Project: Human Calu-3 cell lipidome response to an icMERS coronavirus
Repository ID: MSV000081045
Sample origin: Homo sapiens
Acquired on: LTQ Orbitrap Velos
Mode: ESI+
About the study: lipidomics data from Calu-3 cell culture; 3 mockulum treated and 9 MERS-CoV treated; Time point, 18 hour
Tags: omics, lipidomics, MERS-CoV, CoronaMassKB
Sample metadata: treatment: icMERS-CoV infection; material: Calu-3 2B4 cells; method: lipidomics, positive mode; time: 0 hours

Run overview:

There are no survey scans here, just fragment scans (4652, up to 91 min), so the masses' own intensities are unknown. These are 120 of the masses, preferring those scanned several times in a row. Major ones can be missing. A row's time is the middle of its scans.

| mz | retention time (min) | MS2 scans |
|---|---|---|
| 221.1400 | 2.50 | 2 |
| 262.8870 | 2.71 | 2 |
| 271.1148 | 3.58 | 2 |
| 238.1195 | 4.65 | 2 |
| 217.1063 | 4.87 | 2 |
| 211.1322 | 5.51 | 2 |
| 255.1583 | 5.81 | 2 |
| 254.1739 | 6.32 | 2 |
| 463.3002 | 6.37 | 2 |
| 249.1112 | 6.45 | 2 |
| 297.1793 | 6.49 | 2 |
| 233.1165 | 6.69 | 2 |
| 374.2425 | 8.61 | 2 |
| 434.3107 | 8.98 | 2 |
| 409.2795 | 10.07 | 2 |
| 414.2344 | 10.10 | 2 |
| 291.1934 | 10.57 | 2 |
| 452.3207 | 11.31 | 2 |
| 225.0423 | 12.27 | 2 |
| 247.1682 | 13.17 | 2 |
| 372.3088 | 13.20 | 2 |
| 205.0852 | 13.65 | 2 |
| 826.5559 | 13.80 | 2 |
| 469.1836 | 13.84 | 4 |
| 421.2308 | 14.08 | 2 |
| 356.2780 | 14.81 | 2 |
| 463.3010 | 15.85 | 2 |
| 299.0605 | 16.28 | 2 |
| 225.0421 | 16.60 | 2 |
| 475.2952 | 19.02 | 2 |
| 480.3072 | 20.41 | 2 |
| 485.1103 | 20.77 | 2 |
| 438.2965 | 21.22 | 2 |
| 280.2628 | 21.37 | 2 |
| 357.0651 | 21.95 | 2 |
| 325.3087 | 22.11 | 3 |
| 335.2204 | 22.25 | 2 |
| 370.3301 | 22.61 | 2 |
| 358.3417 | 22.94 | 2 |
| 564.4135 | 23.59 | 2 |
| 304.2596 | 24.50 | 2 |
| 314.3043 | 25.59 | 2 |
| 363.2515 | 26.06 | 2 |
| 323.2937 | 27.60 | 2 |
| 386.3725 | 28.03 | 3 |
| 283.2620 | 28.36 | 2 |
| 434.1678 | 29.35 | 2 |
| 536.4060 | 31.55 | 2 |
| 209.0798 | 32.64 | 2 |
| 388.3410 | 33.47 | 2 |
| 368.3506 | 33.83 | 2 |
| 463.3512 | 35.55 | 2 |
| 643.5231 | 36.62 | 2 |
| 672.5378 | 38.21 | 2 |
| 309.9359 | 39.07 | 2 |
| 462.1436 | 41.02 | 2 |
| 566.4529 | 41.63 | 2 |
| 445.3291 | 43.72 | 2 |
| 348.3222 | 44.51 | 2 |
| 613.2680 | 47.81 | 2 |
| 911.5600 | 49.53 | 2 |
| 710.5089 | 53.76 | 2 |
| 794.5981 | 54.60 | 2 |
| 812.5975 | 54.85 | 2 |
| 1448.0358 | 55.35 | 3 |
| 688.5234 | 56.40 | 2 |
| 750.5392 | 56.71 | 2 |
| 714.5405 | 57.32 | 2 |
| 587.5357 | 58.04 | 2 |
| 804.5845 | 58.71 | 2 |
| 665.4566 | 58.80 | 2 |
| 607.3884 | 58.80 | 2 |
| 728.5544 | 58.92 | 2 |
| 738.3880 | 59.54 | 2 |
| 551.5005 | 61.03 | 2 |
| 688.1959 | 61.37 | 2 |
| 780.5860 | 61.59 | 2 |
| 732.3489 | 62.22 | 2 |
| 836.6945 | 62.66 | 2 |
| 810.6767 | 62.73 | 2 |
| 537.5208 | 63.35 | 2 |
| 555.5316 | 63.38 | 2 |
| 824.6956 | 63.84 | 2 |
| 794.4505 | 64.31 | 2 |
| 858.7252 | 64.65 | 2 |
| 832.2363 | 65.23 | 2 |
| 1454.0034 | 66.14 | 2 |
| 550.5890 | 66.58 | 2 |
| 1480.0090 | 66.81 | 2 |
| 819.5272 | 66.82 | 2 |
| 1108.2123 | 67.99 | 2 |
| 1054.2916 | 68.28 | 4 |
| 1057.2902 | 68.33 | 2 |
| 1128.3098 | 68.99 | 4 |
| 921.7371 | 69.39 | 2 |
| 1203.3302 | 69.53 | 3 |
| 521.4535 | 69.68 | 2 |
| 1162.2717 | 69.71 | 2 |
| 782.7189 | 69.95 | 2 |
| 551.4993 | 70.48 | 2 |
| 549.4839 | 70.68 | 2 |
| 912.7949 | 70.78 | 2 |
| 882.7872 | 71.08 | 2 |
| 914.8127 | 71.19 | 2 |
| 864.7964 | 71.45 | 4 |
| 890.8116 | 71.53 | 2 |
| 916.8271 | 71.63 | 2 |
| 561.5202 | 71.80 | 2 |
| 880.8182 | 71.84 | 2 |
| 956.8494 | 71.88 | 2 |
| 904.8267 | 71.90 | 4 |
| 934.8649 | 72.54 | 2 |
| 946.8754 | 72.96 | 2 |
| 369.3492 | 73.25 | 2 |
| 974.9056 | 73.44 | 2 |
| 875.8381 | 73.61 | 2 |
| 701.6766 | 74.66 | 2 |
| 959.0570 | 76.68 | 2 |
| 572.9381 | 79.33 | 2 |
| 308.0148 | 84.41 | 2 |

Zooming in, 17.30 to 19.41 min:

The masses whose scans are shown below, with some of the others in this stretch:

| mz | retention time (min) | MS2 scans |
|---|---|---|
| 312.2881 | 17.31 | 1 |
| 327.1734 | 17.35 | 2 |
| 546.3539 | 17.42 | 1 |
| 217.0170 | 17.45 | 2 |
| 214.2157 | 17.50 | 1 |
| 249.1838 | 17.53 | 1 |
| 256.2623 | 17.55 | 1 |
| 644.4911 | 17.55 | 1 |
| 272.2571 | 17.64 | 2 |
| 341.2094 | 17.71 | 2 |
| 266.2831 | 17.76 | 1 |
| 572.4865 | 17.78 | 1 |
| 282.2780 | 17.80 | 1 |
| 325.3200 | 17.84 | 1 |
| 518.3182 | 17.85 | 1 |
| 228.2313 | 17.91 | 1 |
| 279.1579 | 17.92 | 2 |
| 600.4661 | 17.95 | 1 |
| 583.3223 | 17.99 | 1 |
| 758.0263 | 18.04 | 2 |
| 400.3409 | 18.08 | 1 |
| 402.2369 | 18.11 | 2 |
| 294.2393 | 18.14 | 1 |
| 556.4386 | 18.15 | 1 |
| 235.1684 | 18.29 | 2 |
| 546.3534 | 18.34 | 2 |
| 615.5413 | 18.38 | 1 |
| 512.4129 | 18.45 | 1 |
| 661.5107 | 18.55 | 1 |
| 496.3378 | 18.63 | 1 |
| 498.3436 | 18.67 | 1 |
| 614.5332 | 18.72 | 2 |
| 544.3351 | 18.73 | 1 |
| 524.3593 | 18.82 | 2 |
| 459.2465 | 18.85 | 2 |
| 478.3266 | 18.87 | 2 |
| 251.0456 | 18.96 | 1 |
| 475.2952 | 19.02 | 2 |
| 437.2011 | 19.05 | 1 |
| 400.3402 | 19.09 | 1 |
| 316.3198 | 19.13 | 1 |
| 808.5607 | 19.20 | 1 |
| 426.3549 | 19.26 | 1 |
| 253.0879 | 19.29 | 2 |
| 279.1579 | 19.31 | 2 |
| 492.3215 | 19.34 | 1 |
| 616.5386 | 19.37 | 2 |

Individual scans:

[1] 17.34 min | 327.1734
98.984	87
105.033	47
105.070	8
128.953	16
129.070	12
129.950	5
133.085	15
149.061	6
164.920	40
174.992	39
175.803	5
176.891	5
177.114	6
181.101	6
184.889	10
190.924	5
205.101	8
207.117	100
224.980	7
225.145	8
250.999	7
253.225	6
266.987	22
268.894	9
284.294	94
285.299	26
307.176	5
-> Tentative composition C24H23O+.

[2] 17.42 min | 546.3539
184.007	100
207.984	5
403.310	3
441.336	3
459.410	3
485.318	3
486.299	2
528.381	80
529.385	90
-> Tentative composition C28H53NO7P+. A better scan would help confirm this. Some main peaks are unassigned, so the spectrum may be mixed.

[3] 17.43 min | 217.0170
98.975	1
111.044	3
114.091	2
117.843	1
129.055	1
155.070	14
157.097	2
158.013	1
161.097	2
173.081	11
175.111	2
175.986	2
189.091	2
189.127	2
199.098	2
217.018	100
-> Fragments with one fitting formula: 129.055 C6H9O3+, 111.044 C6H7O2+. Formula: undetermined. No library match.

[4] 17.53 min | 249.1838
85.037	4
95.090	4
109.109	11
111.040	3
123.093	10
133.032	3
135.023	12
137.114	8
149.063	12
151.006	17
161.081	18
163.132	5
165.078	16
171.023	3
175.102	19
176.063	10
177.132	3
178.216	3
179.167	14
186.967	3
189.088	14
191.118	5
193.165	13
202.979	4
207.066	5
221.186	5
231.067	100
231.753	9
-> Composition C16H25O2+; not identified further. A better scan would help confirm this. Some main peaks are unassigned, so the spectrum may be mixed.

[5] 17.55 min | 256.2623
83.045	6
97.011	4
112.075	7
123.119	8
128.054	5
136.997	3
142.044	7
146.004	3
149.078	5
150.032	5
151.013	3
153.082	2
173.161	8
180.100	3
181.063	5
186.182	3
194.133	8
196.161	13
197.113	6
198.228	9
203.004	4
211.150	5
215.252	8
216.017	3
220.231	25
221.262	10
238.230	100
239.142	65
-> Tentative composition C16H34NO+. Some main peaks are unassigned, so the spectrum may be mixed.

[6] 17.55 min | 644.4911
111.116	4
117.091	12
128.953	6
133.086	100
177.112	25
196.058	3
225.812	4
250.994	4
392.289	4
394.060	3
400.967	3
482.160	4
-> [M+NH4]+ of C32H66O11; a weak lead is CCCCCCCCCCCCOCCOCCOCCOCCOCCOCCOCCOCCOCCOCCO or something close to it.
Fragment ions: m/z 111.116 C8H15+; m/z 117.091 C6H13O2+; m/z 133.086 C6H13O3+; m/z 177.112 C8H17O4+

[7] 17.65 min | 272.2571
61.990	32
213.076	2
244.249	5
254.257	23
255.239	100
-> Tentative composition C16H34NO2+. A better scan would help confirm this. Some main peaks are unassigned, so the spectrum may be mixed.

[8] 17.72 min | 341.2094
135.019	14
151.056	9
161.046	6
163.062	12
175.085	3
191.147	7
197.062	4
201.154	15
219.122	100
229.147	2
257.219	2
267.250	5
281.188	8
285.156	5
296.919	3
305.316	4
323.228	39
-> Composition C22H29O3+; not identified further. A better scan would help confirm this. Some main peaks are unassigned, so the spectrum may be mixed.

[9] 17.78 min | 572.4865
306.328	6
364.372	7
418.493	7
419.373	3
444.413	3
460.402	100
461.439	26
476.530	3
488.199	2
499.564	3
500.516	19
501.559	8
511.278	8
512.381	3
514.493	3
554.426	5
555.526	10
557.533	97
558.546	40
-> Tentative composition C33H66NO6+. A better scan would help confirm this.

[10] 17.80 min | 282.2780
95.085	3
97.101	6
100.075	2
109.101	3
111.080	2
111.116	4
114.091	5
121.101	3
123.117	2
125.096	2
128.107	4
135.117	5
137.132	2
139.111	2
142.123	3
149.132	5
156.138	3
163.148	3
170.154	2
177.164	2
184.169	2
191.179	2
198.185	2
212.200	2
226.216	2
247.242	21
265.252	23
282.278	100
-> A weak lead: FA 18:1 amide, C18H35NO, [M+H]+.
Fragment ions: m/z 95.085 C7H11+; m/z 97.101 C7H13+; m/z 100.075 C5H10NO+; m/z 109.101 C8H13+; m/z 111.080 C7H11O+; m/z 111.116 C8H15+; m/z 114.091 C6H12NO+; m/z 121.101 C9H13+; m/z 123.117 C9H15+; m/z 125.096 C8H13O+; m/z 128.107 C7H14NO+; m/z 135.117 C10H15+; m/z 137.132 C10H17+; m/z 139.111 C9H15O+; m/z 142.123 C8H16NO+; m/z 149.132 C11H17+; m/z 156.138 C9H18NO+; m/z 170.154 C10H20NO+; m/z 184.169 C11H22NO+ loss of C7H14; m/z 198.185 C12H24NO+ loss of C6H12; m/z 212.200 C13H26NO+ loss of C5H10; m/z 226.216 C14H28NO+ loss of C4H8; m/z 247.242 C18H31+ loss of H2O + NH3; m/z 265.252 C18H33O+ loss of NH3; m/z 282.278 precursor

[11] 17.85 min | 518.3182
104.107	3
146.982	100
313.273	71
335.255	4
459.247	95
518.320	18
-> A weak lead: LPC 16:0, C24H50NO7P, [M+Na]+.
Fragment ions: m/z 146.982 C2H5NaO4P+; m/z 313.273 C19H37O3+; m/z 459.247 C21H41NaO7P+ loss of C3H9N; m/z 518.320 precursor

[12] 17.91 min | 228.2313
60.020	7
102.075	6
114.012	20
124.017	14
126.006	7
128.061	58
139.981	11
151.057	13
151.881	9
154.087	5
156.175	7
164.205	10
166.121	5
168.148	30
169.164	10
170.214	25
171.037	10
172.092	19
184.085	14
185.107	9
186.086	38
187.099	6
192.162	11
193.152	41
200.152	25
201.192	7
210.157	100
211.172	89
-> Tentative composition C14H30NO+. Some main peaks are unassigned, so the spectrum may be mixed.

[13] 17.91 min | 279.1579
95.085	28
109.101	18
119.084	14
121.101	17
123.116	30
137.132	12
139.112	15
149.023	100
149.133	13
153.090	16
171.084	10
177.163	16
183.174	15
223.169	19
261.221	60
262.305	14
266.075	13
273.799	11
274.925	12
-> Ion C16H23O4+, likely [M+H]+ of C16H22O4; structure open. Class: Benzene and substituted derivatives.
Fragment ions: m/z 95.085 C7H11+; m/z 109.101 C8H13+; m/z 121.101 C9H13+; m/z 123.116 C9H15+; m/z 137.132 C10H17+; m/z 139.112 C9H15O+; m/z 149.023 C8H5O3+; m/z 149.133 C11H17+; m/z 153.090 C9H13O2+; m/z 177.163 C13H21+; m/z 223.169 C14H23O2+ loss of C2O2
Structure candidates for C16H22O4 [M+H]+, most likely first: 0.09 Dibutyl phthalate, CCCCOC(=O)c1ccccc1C(=O)OCCCC; 0.04 Octyl hydrogen phthalate, CCCCCCCCOC(=O)c1ccccc1C(=O)O; 0.87 none of these

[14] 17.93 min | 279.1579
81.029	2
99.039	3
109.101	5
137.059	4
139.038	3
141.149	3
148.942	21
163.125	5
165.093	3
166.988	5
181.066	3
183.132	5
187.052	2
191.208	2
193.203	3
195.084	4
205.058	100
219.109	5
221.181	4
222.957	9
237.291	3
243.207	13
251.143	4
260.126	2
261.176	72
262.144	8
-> Composition C16H23O4+; not identified further. A better scan would help confirm this. Some main peaks are unassigned, so the spectrum may be mixed.

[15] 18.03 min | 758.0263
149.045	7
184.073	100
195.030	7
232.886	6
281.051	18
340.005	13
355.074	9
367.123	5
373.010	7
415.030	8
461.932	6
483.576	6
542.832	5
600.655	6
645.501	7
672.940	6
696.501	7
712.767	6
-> Likely siloxane background ion. A better scan would help confirm this.

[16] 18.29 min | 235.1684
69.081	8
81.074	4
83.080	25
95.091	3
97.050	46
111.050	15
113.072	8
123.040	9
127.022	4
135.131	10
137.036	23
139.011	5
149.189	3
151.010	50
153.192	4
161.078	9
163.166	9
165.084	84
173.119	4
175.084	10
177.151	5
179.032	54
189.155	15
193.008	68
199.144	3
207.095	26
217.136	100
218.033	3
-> Composition C15H23O2+; not identified further. A better scan would help confirm this. Some main peaks are unassigned, so the spectrum may be mixed.

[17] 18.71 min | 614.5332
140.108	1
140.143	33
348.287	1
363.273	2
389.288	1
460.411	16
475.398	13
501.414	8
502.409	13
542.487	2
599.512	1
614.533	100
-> Likely inorganic or metal-containing ion. A better scan would help confirm this.

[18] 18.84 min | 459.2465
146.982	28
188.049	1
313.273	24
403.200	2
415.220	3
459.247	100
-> [M+Na]+ of C21H41O7P; a weak lead is C=COP(=O)(O)OCC(O)COC(=O)CCCCCCCCCCCCCCC or something close to it. Class: Glycerophospholipids.
Fragment ions: m/z 146.982 C2H5NaO4P+; m/z 313.273 C19H37O3+; m/z 415.220 C19H37NaO6P+ loss of C2H4O; m/z 459.247 precursor
Structure candidates for C21H41O7P [M+Na]+, most likely first: 0.25 C=COP(=O)(O)OCC(O)COC(=O)CCCCCCCCCCCCCCC; 0.10 CCCCCCCCCCCCCCCC(=O)OCC(O)COP1(=O)OCCO1 (in silico); 0.65 none of these

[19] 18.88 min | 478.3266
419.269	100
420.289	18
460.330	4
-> Composition C24H49NO6P+; not identified further. A better scan would help confirm this.

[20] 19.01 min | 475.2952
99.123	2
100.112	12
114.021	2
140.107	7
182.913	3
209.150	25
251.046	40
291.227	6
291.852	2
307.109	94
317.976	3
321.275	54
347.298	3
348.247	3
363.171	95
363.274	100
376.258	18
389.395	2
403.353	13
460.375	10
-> Composition C28H44O4P+; not identified further. A better scan would help confirm this.

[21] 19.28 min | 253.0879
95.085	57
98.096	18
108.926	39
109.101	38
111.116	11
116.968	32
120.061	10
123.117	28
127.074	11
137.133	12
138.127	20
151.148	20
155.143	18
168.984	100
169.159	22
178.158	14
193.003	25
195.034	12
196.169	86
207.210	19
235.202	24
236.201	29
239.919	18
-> Fragments with one fitting formula: 123.117 C9H15+, 111.116 C8H15+, 109.101 C8H13+, 95.085 C7H11+. Formula: undetermined. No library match.

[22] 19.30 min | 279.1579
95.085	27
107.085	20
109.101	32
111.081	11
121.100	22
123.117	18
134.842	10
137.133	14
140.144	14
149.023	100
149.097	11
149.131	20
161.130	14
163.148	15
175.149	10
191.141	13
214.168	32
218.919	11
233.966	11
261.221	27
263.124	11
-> Ion C16H23O4+, likely [M+H]+ of C16H22O4; structure open.
Fragment ions: m/z 95.085 C7H11+; m/z 107.085 C8H11+; m/z 109.101 C8H13+; m/z 111.081 C7H11O+; m/z 121.100 C9H13+; m/z 123.117 C9H15+; m/z 137.133 C10H17+; m/z 149.023 C8H5O3+; m/z 149.131 C11H17+; m/z 163.148 C12H19+; m/z 175.149 C13H19+
Structure candidates for C16H22O4 [M+H]+, most likely first: 0.09 Dibutyl phthalate, CCCCOC(=O)c1ccccc1C(=O)OCCCC; 0.05 Octyl hydrogen phthalate, CCCCCCCCOC(=O)c1ccccc1C(=O)O; 0.03 Diisobutyl phthalate, CC(C)COC(=O)c1ccccc1C(=O)OCC(C)C; 0.83 none of these

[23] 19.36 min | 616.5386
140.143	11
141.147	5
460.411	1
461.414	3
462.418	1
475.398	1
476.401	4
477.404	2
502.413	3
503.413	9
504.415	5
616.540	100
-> Likely inorganic or metal-containing ion. A better scan would help confirm this.

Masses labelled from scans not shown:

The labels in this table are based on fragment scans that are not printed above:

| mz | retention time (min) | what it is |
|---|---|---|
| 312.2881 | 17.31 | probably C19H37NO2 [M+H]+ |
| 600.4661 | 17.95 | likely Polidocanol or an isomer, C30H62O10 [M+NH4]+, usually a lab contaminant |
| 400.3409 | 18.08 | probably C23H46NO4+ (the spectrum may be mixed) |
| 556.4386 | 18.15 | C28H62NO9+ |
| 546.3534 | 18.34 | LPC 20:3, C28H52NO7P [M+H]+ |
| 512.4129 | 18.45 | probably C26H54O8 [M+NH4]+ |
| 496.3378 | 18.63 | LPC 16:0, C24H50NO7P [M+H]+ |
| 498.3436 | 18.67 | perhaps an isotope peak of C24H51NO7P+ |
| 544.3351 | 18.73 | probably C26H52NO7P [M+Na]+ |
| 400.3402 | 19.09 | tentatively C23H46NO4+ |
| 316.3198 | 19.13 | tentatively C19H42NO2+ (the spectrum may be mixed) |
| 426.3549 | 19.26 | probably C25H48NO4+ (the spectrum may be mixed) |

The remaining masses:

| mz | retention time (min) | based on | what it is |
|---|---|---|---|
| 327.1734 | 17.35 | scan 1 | tentatively C24H23O+ |
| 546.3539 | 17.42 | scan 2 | tentatively C28H53NO7P+ (the spectrum may be mixed) |
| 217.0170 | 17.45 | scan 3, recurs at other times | no label (perhaps background, or a peak's tail) |
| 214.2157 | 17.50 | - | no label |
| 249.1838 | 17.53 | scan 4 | probably C16H25O2+ (the spectrum may be mixed) |
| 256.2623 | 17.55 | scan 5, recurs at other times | tentatively C16H34NO+ (the spectrum may be mixed) (perhaps background, or a peak's tail) |
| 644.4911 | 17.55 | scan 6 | tentatively CCCCCCCCCCCCOCCOCCOCCOCCOCCOCCOCCOCCOCCOCCO or an isomer, C32H66O11 [M+NH4]+, usually a lab contaminant |
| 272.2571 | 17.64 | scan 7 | tentatively C16H34NO2+ (the spectrum may be mixed) |
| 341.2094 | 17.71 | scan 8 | probably C22H29O3+ (the spectrum may be mixed) |
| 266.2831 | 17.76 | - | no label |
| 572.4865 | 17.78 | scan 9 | tentatively C33H66NO6+ |
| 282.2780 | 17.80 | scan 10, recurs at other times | tentatively FA 18:1 amide, C18H35NO [M+H]+, usually a lab contaminant (perhaps background, or a peak's tail) |
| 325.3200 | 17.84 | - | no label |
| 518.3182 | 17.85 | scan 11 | tentatively LPC 16:0, C24H50NO7P [M+Na]+ |
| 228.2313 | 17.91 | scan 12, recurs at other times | tentatively C14H30NO+ (the spectrum may be mixed) (perhaps background, or a peak's tail) |
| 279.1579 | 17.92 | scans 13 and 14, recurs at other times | probably C16H22O4 [M+H]+ (perhaps background, or a peak's tail) |
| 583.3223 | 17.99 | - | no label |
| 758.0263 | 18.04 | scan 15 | probably a siloxane background ion |
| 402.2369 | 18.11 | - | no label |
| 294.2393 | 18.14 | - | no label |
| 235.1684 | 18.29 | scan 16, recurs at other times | probably C15H23O2+ (the spectrum may be mixed) (perhaps background, or a peak's tail) |
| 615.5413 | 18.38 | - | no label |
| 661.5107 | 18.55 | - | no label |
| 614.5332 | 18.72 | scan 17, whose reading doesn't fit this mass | no label |
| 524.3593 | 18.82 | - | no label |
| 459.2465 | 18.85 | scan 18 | tentatively C=COP(=O)(O)OCC(O)COC(=O)CCCCCCCCCCCCCCC or an isomer, C21H41O7P [M+Na]+ |
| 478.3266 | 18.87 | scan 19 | probably C24H49NO6P+ |
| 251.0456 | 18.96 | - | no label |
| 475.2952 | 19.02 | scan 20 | probably C28H44O4P+ |
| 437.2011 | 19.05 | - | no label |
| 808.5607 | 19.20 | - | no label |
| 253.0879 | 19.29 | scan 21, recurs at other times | no label (perhaps background, or a peak's tail) |
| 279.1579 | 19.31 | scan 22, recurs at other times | probably C16H22O4 [M+H]+ (perhaps background, or a peak's tail) |
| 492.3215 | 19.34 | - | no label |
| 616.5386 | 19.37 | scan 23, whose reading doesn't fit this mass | no label |